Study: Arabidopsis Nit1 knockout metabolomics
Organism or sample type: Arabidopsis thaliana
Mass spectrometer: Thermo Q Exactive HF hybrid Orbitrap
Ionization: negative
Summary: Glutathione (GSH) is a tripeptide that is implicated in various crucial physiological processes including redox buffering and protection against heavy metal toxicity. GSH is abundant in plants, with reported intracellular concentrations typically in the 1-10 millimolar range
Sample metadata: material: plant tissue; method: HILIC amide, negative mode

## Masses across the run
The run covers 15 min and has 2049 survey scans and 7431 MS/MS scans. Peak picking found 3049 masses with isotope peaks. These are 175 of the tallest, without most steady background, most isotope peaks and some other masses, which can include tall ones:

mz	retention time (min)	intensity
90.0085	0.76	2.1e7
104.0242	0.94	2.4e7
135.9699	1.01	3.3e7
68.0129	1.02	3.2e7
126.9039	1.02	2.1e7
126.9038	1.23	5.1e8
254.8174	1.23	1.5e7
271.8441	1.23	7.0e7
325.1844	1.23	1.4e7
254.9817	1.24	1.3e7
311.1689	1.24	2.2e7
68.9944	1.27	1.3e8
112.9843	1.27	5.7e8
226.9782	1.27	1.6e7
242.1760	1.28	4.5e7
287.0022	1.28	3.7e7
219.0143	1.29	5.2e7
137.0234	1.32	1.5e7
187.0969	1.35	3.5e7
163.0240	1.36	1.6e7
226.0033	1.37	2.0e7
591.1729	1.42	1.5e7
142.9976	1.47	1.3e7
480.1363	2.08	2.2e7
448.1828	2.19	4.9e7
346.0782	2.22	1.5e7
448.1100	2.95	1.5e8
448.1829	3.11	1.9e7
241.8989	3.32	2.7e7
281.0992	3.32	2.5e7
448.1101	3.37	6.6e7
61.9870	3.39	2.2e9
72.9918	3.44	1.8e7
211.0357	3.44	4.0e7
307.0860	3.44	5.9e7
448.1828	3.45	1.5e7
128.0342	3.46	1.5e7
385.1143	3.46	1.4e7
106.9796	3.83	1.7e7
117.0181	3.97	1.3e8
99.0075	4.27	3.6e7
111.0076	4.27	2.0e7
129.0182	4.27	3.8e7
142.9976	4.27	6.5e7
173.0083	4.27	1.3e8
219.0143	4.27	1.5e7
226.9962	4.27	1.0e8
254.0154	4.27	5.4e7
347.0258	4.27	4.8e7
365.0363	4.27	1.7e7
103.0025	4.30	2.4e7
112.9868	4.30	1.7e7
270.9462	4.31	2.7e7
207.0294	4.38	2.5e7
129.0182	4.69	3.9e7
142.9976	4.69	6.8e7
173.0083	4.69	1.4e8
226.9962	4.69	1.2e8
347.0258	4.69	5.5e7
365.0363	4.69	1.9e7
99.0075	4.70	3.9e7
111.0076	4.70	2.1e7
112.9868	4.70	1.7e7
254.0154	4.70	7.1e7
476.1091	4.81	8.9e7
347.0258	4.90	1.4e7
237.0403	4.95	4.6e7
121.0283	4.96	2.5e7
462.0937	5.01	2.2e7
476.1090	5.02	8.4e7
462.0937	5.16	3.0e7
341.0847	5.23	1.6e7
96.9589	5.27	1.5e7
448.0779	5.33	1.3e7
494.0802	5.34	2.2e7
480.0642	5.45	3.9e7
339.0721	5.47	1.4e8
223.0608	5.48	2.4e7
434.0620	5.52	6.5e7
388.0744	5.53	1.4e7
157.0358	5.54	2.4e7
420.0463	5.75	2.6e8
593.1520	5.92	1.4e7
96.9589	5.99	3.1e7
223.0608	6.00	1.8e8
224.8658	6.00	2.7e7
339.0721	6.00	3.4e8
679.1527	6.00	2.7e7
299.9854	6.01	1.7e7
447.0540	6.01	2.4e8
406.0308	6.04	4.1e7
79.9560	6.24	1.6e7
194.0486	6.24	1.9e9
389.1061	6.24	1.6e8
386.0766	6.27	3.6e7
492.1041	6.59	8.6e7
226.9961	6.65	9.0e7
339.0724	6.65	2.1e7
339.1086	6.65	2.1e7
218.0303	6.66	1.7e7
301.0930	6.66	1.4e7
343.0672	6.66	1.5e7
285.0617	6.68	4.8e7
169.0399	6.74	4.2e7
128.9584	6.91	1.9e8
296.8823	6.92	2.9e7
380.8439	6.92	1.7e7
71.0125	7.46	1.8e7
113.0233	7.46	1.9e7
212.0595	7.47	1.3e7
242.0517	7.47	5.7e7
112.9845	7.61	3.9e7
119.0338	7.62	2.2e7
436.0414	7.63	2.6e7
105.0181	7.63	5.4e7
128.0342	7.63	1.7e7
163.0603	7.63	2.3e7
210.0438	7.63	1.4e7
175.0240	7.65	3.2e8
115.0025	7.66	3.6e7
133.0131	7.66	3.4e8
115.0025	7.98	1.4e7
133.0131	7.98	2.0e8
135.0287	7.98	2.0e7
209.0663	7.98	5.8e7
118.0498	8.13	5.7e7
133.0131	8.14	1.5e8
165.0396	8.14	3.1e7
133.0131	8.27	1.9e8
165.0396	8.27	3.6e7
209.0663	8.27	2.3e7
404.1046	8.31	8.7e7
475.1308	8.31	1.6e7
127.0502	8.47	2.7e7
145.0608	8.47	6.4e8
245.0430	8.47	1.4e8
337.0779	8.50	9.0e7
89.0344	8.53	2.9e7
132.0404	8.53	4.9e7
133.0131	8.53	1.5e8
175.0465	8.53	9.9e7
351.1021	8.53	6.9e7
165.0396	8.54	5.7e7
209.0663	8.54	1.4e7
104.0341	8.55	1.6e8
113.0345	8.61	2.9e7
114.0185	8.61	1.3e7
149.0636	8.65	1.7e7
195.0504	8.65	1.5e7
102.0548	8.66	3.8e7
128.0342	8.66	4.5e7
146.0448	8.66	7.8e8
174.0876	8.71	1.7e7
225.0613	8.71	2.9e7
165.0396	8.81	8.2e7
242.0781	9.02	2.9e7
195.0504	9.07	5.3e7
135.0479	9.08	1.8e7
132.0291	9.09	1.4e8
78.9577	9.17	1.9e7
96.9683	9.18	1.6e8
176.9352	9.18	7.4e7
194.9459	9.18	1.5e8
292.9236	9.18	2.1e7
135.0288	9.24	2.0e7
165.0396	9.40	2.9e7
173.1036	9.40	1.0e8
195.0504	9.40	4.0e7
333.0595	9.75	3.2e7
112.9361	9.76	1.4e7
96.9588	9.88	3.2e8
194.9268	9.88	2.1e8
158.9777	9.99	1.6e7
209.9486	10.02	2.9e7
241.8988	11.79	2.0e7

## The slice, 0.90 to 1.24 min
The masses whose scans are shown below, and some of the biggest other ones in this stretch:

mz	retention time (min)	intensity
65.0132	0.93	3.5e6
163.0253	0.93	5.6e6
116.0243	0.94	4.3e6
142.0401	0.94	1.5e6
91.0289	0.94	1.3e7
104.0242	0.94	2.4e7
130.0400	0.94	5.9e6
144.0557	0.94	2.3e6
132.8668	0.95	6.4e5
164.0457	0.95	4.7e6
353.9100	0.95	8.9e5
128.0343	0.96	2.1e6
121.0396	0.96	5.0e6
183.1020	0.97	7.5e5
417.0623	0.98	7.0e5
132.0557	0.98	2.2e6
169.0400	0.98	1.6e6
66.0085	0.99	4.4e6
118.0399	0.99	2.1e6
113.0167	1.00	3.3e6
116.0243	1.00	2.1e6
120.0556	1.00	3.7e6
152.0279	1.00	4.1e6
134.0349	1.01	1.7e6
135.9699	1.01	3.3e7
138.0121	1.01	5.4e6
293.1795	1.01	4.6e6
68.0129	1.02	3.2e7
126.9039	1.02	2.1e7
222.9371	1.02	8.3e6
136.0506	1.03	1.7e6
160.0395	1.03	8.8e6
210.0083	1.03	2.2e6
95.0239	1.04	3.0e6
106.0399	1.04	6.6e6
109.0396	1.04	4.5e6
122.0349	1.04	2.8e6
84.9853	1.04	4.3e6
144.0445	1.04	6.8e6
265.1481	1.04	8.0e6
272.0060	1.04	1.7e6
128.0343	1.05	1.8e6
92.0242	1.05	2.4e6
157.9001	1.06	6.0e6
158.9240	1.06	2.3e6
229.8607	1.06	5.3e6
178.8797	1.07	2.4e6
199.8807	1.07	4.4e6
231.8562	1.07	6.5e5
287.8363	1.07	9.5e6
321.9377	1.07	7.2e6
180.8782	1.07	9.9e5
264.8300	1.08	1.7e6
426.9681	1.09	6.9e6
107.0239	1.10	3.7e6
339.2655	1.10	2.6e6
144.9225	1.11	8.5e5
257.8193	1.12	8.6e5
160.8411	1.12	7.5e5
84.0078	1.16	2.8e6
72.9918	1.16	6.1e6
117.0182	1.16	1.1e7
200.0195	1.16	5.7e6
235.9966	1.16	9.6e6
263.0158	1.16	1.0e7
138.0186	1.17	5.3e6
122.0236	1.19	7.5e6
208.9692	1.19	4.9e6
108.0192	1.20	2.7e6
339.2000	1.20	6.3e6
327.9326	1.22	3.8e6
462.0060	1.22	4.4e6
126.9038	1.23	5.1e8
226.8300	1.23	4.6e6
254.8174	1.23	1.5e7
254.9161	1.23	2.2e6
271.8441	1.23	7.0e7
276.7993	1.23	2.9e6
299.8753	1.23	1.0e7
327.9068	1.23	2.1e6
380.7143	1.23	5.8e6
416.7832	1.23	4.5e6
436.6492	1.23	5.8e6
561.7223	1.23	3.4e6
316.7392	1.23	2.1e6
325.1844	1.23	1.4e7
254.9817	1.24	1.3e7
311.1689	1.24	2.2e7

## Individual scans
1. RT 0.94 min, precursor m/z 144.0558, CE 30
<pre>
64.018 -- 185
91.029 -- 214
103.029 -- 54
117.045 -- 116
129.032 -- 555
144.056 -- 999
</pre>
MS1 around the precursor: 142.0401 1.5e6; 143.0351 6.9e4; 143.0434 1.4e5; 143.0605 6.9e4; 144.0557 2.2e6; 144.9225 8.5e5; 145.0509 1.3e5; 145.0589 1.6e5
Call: Mass differences fit HCN to 117.045. Ion C8H6N3-, likely [M-H]- of C8H7N3; structure open.

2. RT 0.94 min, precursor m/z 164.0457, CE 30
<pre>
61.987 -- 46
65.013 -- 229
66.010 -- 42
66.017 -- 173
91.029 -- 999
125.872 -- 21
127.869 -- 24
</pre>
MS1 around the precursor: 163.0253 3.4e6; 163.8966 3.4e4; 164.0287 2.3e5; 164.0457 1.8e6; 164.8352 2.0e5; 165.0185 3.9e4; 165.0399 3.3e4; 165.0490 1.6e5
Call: Best ion formula, uncertain: C7H6N3O2-. Another ion of the same compound would help confirm this.

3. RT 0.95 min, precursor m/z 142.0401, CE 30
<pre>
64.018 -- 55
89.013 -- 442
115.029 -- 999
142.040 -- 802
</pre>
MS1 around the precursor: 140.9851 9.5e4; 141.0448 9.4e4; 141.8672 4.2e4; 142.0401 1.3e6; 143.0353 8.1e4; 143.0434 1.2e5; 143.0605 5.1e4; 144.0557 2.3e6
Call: Mass differences fit HCN to 115.029. Ion C8H4N3-, likely [M-H]- of C8H5N3; structure open.

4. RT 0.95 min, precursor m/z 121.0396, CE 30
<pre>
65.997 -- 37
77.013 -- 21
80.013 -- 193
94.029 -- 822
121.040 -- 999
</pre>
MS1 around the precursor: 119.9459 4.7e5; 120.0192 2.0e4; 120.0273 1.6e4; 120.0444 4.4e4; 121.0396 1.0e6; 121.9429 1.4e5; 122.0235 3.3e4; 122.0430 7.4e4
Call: Mass differences fit HCN to 94.029. Ion C6H5N2O-, likely [M-H]- of C6H6N2O; structure open.

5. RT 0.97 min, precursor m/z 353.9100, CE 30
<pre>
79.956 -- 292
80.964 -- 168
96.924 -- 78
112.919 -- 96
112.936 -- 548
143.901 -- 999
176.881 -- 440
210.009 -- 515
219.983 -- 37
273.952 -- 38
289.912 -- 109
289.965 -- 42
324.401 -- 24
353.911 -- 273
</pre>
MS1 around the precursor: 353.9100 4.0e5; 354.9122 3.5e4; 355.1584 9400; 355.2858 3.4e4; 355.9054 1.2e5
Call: Likely inorganic or metal-containing ion.

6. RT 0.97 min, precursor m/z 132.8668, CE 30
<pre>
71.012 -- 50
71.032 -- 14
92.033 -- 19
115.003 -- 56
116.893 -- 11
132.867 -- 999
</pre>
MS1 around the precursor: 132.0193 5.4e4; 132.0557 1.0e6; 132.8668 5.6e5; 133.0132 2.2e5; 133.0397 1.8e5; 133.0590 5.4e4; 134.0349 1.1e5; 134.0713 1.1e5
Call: Unassigned.

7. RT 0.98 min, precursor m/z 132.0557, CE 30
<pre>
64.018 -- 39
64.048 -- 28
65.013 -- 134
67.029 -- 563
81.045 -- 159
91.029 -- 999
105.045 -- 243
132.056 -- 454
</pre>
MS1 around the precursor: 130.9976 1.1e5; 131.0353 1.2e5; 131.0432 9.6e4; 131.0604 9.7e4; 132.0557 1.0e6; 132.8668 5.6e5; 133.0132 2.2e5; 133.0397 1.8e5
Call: Mass differences fit HCN to 105.045. Ion C7H6N3-, likely [M-H]- of C7H7N3; structure open. A better scan would help confirm this.
Candidates for C7H7N3 [M-H]-, with the chance of each:
4-(1H-imidazol-5-yl)but-3-enenitrile, N#CCC=Cc1cnc[nH]1 0.04
3-(cyanomethyl)pentanedinitrile, N#CCC(CC#N)CC#N 0.03
1-(1H-pyrrol-2-yl)imidazole, c1c[nH]c(-n2ccnc2)c1 0.03
not listed 0.90

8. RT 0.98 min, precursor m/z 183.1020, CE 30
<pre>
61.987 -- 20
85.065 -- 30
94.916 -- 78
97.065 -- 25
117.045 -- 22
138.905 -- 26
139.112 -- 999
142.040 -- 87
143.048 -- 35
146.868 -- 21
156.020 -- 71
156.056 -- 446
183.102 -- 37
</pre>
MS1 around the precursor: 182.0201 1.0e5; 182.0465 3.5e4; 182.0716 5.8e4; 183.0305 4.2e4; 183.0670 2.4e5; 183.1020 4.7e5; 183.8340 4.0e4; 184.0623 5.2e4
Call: Mass differences fit CO2 to 139.112. Best ion formula, uncertain: C10H15O3-.

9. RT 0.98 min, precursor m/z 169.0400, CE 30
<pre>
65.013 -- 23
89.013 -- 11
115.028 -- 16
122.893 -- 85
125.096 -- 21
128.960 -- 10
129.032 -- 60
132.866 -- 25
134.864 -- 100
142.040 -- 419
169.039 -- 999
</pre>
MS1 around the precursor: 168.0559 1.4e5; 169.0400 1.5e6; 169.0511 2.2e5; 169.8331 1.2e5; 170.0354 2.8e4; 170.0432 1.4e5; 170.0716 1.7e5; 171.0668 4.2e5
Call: Best ion formula, uncertain: C10H5N2O-. Another ion of the same compound would help confirm this.

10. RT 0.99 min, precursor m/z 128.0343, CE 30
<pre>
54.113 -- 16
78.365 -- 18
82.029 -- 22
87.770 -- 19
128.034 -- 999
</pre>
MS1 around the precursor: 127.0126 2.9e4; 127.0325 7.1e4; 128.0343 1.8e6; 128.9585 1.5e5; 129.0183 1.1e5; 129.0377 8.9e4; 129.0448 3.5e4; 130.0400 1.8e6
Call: Mass differences fit CH2O2 to 82.029. Best ion formula, uncertain: C5H6NO3-. A better scan would help confirm this.

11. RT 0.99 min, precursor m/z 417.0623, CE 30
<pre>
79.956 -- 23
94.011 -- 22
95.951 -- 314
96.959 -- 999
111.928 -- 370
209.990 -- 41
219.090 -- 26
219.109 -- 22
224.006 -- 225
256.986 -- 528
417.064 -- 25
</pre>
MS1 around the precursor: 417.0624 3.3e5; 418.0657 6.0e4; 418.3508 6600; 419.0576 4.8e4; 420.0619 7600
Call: Likely inorganic or metal-containing ion.

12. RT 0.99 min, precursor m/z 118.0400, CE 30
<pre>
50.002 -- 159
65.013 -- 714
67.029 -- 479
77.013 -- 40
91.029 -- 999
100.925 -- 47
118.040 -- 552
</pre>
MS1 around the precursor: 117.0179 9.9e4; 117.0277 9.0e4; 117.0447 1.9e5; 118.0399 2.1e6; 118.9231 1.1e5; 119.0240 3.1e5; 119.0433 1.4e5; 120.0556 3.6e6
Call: Mass differences fit HCN to 91.029. Ion C6H4N3-, likely [M-H]- of C6H5N3; structure open.
Candidates for C6H5N3 [M-H]-, with the chance of each:
1H-imidazo[4,5-b]pyridine, c1cnc2nc[nH]c2c1 0.21
not listed 0.79

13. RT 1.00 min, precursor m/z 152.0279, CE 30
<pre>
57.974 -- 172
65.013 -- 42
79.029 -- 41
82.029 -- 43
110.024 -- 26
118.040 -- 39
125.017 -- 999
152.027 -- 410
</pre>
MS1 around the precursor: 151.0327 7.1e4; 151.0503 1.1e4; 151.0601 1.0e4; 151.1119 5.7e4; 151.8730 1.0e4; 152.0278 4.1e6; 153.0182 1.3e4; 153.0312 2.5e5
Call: Mass differences fit HCN to 125.017. Ion C6H6N3S-, likely [M-H]- of C6H7N3S; structure open.

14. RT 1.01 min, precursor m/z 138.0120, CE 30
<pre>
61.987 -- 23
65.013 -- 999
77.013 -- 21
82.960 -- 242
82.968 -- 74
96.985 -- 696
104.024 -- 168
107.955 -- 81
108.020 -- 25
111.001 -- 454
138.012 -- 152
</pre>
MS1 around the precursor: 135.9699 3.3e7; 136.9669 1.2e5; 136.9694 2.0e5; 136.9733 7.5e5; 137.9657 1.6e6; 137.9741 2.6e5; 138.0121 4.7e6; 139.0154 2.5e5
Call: Mass differences fit HCN to 111.001, H2S to 104.024. Ion C5H4N3S-, likely [M-H]- of C5H5N3S; structure open.

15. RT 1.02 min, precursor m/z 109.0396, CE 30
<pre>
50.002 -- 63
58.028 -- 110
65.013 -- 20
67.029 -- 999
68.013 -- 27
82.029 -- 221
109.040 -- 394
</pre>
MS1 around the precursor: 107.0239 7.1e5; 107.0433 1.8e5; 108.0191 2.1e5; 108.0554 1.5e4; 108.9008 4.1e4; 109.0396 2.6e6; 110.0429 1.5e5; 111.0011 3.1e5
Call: Mass differences fit HCN to 82.029, C2H2O to 67.029. Small ions: 82.029 C4H4NO-, 67.029 C3H3N2-.

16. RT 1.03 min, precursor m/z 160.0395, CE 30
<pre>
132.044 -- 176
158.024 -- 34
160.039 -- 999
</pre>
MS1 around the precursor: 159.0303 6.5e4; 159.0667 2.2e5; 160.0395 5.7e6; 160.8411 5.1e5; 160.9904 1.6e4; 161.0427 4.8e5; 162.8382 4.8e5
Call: Mass differences fit CO to 132.044. Ion C9H6NO2-, likely [M-H]- of C9H7NO2; structure open. A better scan would help confirm this.

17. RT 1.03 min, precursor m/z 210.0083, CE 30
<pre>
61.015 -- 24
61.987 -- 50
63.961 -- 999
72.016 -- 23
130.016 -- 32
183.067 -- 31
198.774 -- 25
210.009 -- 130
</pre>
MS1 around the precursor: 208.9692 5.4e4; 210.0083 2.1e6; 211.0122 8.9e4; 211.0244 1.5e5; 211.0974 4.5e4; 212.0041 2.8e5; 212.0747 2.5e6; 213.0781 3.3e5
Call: Best ion formula, uncertain: C5H8NO6S-. A better scan would help confirm this.

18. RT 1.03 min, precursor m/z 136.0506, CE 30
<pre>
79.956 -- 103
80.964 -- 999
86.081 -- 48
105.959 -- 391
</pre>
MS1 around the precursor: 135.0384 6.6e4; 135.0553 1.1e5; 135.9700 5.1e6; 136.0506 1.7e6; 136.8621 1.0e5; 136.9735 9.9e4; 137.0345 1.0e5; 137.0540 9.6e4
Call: Best ion formula, uncertain: C6H6N3O-. The spectrum may be mixed.

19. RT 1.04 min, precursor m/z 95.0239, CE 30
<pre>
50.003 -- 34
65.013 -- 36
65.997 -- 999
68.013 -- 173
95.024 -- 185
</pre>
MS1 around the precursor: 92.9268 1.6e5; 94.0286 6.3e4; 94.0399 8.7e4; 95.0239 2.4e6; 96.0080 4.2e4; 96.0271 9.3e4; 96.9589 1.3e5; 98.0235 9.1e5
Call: Mass differences fit HCN to 68.013. Ion C4H3N2O-, likely [M-H]- of C4H4N2O; structure open.

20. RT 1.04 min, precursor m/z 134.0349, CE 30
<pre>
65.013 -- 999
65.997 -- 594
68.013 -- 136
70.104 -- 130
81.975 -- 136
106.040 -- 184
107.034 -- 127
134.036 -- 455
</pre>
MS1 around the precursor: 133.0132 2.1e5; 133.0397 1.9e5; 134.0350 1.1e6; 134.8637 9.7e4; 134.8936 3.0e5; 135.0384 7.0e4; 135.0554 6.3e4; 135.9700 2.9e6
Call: Mass differences fit CO to 106.040. Best ion formula, uncertain: C6H4N3O-. A better scan would help confirm this.

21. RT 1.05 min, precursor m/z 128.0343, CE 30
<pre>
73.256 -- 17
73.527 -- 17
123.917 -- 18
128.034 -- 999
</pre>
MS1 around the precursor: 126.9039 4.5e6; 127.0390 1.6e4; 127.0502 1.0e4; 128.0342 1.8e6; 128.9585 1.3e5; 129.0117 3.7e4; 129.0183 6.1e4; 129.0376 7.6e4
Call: Best ion formula, uncertain: C5H6NO3-. A better scan would help confirm this.

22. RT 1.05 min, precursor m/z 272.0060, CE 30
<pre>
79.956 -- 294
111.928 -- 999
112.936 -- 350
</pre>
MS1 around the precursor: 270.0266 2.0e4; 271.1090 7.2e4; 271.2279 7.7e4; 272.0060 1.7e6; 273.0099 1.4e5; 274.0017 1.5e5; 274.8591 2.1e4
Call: Best ion formula, uncertain: C10H10NO4S2-.

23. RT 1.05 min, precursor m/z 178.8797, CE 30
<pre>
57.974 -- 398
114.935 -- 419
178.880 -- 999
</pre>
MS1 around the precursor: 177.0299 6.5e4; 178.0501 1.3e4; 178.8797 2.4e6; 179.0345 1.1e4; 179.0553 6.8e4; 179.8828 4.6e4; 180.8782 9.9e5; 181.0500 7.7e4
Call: Likely inorganic or metal-containing ion. A better scan would help confirm this.

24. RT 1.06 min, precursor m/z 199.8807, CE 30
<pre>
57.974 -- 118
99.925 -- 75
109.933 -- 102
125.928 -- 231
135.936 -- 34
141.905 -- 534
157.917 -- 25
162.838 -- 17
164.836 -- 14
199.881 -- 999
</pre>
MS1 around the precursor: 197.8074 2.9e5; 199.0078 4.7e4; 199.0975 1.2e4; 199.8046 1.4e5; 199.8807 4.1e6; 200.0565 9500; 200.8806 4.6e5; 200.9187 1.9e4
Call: Likely inorganic or metal-containing ion.

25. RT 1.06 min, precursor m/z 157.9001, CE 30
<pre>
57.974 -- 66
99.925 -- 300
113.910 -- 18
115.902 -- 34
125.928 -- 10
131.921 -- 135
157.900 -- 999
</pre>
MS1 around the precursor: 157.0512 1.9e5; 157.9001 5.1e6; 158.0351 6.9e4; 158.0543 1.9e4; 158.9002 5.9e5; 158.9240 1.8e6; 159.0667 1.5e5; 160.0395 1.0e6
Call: Likely inorganic or metal-containing ion.

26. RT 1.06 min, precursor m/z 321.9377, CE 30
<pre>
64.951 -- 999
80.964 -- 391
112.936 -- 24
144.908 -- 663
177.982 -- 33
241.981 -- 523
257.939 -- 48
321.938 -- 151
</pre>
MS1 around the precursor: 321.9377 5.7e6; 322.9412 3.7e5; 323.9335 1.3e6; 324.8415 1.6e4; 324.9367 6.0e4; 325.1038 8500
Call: Likely inorganic or metal-containing ion.

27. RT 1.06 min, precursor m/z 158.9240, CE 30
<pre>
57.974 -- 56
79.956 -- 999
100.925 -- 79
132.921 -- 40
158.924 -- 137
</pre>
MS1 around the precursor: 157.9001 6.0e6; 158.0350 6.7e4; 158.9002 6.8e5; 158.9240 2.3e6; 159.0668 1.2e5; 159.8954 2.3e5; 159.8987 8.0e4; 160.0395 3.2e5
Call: Likely inorganic or metal-containing ion.

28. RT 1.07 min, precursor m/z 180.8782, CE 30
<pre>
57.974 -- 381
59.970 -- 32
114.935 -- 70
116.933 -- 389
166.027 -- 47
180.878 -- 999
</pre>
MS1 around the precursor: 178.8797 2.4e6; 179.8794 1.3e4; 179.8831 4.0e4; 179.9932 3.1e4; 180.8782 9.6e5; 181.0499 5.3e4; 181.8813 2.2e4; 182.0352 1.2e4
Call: Likely inorganic or metal-containing ion.

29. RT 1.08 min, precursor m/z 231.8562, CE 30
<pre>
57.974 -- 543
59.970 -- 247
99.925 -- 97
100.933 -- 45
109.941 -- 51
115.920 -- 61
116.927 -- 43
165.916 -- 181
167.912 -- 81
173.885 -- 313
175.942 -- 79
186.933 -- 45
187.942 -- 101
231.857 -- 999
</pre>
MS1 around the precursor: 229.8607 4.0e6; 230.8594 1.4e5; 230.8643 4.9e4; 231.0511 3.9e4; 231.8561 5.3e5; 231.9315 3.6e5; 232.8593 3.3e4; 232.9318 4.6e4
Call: Likely inorganic or metal-containing ion.

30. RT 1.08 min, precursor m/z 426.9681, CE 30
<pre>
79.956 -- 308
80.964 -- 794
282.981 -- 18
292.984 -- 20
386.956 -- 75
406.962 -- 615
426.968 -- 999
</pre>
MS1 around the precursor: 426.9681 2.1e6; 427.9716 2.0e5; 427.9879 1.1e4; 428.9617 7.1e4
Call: Likely inorganic or metal-containing ion.

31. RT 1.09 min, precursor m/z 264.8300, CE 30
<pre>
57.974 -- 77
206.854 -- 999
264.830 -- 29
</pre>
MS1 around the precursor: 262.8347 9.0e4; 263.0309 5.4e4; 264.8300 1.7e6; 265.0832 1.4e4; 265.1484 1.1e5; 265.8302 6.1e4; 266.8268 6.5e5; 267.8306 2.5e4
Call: Likely inorganic or metal-containing ion. A better scan would help confirm this.

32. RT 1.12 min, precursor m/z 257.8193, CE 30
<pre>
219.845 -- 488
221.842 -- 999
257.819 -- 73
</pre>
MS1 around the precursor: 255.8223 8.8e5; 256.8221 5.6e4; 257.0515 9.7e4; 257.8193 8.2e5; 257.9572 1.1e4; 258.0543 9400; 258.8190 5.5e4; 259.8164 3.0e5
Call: Likely inorganic or metal-containing ion.

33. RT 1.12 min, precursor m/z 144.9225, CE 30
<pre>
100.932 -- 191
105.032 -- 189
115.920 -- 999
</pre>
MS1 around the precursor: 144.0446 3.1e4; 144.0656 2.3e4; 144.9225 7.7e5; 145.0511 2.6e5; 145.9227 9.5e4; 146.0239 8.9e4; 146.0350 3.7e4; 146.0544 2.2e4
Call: Likely inorganic or metal-containing ion. A better scan would help confirm this.

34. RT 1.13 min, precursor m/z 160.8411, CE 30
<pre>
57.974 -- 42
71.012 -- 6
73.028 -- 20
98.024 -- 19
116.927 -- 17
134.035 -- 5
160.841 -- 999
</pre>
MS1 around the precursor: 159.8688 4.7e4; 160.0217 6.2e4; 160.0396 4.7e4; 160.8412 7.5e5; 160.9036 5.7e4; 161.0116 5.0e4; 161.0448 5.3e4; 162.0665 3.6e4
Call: Likely inorganic or metal-containing ion. A better scan would help confirm this.

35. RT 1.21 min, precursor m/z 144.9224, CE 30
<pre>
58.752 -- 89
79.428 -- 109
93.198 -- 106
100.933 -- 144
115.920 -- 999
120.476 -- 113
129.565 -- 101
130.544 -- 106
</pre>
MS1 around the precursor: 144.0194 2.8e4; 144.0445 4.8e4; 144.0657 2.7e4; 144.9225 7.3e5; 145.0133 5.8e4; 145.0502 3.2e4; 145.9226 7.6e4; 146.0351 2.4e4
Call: Likely inorganic or metal-containing ion.

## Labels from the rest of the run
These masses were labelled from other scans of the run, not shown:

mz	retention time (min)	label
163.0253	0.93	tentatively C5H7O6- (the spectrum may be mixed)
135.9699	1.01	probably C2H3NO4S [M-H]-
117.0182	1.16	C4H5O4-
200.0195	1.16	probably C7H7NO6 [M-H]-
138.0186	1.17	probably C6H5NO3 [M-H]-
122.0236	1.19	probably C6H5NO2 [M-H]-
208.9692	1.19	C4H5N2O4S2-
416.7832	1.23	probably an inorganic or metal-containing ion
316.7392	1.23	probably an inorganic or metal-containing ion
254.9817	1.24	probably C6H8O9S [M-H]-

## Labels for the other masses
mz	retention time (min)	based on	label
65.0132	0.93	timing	probably an in-source fragment of the molecule that gives 164.0457 (tentatively C7H6N3O2-)
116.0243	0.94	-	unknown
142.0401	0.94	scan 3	probably C8H5N3 [M-H]-
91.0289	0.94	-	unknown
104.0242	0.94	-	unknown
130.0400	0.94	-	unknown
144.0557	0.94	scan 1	probably C8H7N3 [M-H]-
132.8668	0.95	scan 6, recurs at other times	unknown (perhaps background, or a peak's tail)
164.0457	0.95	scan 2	tentatively C7H6N3O2-
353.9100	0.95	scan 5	probably an inorganic or metal-containing ion
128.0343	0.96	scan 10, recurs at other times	tentatively C5H6NO3- (perhaps background, or a peak's tail)
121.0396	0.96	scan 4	probably C6H6N2O [M-H]-
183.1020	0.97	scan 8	tentatively C10H15O3-
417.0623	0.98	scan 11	probably an inorganic or metal-containing ion
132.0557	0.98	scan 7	probably C7H7N3 [M-H]-
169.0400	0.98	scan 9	tentatively C10H5N2O-
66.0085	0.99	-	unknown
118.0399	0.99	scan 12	probably C6H5N3 [M-H]-
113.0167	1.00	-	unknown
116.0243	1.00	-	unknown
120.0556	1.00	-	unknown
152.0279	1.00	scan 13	probably C6H7N3S [M-H]-
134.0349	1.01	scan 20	tentatively C6H4N3O-
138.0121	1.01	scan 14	probably C5H5N3S [M-H]-
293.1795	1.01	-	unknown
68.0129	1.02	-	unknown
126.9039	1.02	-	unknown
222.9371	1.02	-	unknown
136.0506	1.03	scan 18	tentatively C6H6N3O- (the spectrum may be mixed)
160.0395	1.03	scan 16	probably C9H7NO2 [M-H]-
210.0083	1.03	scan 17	tentatively C5H8NO6S-
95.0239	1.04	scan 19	probably C4H4N2O [M-H]-
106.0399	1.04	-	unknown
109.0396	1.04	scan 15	unknown
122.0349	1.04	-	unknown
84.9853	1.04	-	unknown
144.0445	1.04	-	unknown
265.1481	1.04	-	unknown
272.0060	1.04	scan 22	tentatively C10H10NO4S2-
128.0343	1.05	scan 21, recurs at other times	tentatively C5H6NO3- (perhaps background, or a peak's tail)
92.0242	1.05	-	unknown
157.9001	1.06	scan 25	probably an inorganic or metal-containing ion
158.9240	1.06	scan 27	probably an inorganic or metal-containing ion
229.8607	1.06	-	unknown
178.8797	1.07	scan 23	probably an inorganic or metal-containing ion
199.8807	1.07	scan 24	probably an inorganic or metal-containing ion
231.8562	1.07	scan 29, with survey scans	probably an isotope peak of 229.8607
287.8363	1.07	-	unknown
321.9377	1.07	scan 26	probably an inorganic or metal-containing ion
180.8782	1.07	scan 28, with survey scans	probably an isotope peak of 178.8797
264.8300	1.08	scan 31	probably an inorganic or metal-containing ion
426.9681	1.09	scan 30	probably an inorganic or metal-containing ion
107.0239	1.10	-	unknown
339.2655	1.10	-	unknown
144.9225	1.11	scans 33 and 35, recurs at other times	probably an inorganic or metal-containing ion (perhaps background, or a peak's tail)
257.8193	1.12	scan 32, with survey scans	probably an isotope peak of 255.8223
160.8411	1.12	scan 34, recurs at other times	probably an inorganic or metal-containing ion (perhaps background, or a peak's tail)
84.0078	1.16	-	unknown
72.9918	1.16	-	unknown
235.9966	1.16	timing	probably [M+Cl]- of the molecule that gives 200.0195 (C7H7NO6)
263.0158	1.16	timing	probably [M+NO3]- of the molecule that gives 200.0195 (C7H7NO6)
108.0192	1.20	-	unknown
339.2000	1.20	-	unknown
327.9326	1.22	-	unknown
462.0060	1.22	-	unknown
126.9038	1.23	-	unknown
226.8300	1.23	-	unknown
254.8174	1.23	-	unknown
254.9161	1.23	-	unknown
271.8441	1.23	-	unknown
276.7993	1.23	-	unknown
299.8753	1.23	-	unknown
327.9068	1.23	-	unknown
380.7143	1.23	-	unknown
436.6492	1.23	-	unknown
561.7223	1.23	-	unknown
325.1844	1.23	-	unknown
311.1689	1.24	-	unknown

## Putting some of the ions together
- At 1.16 min, 3 masses probably come from one molecule, C7H7NO6: 200.0195 [M-H]-, 235.9966 [M+Cl]- and 263.0158 [M+NO3]-.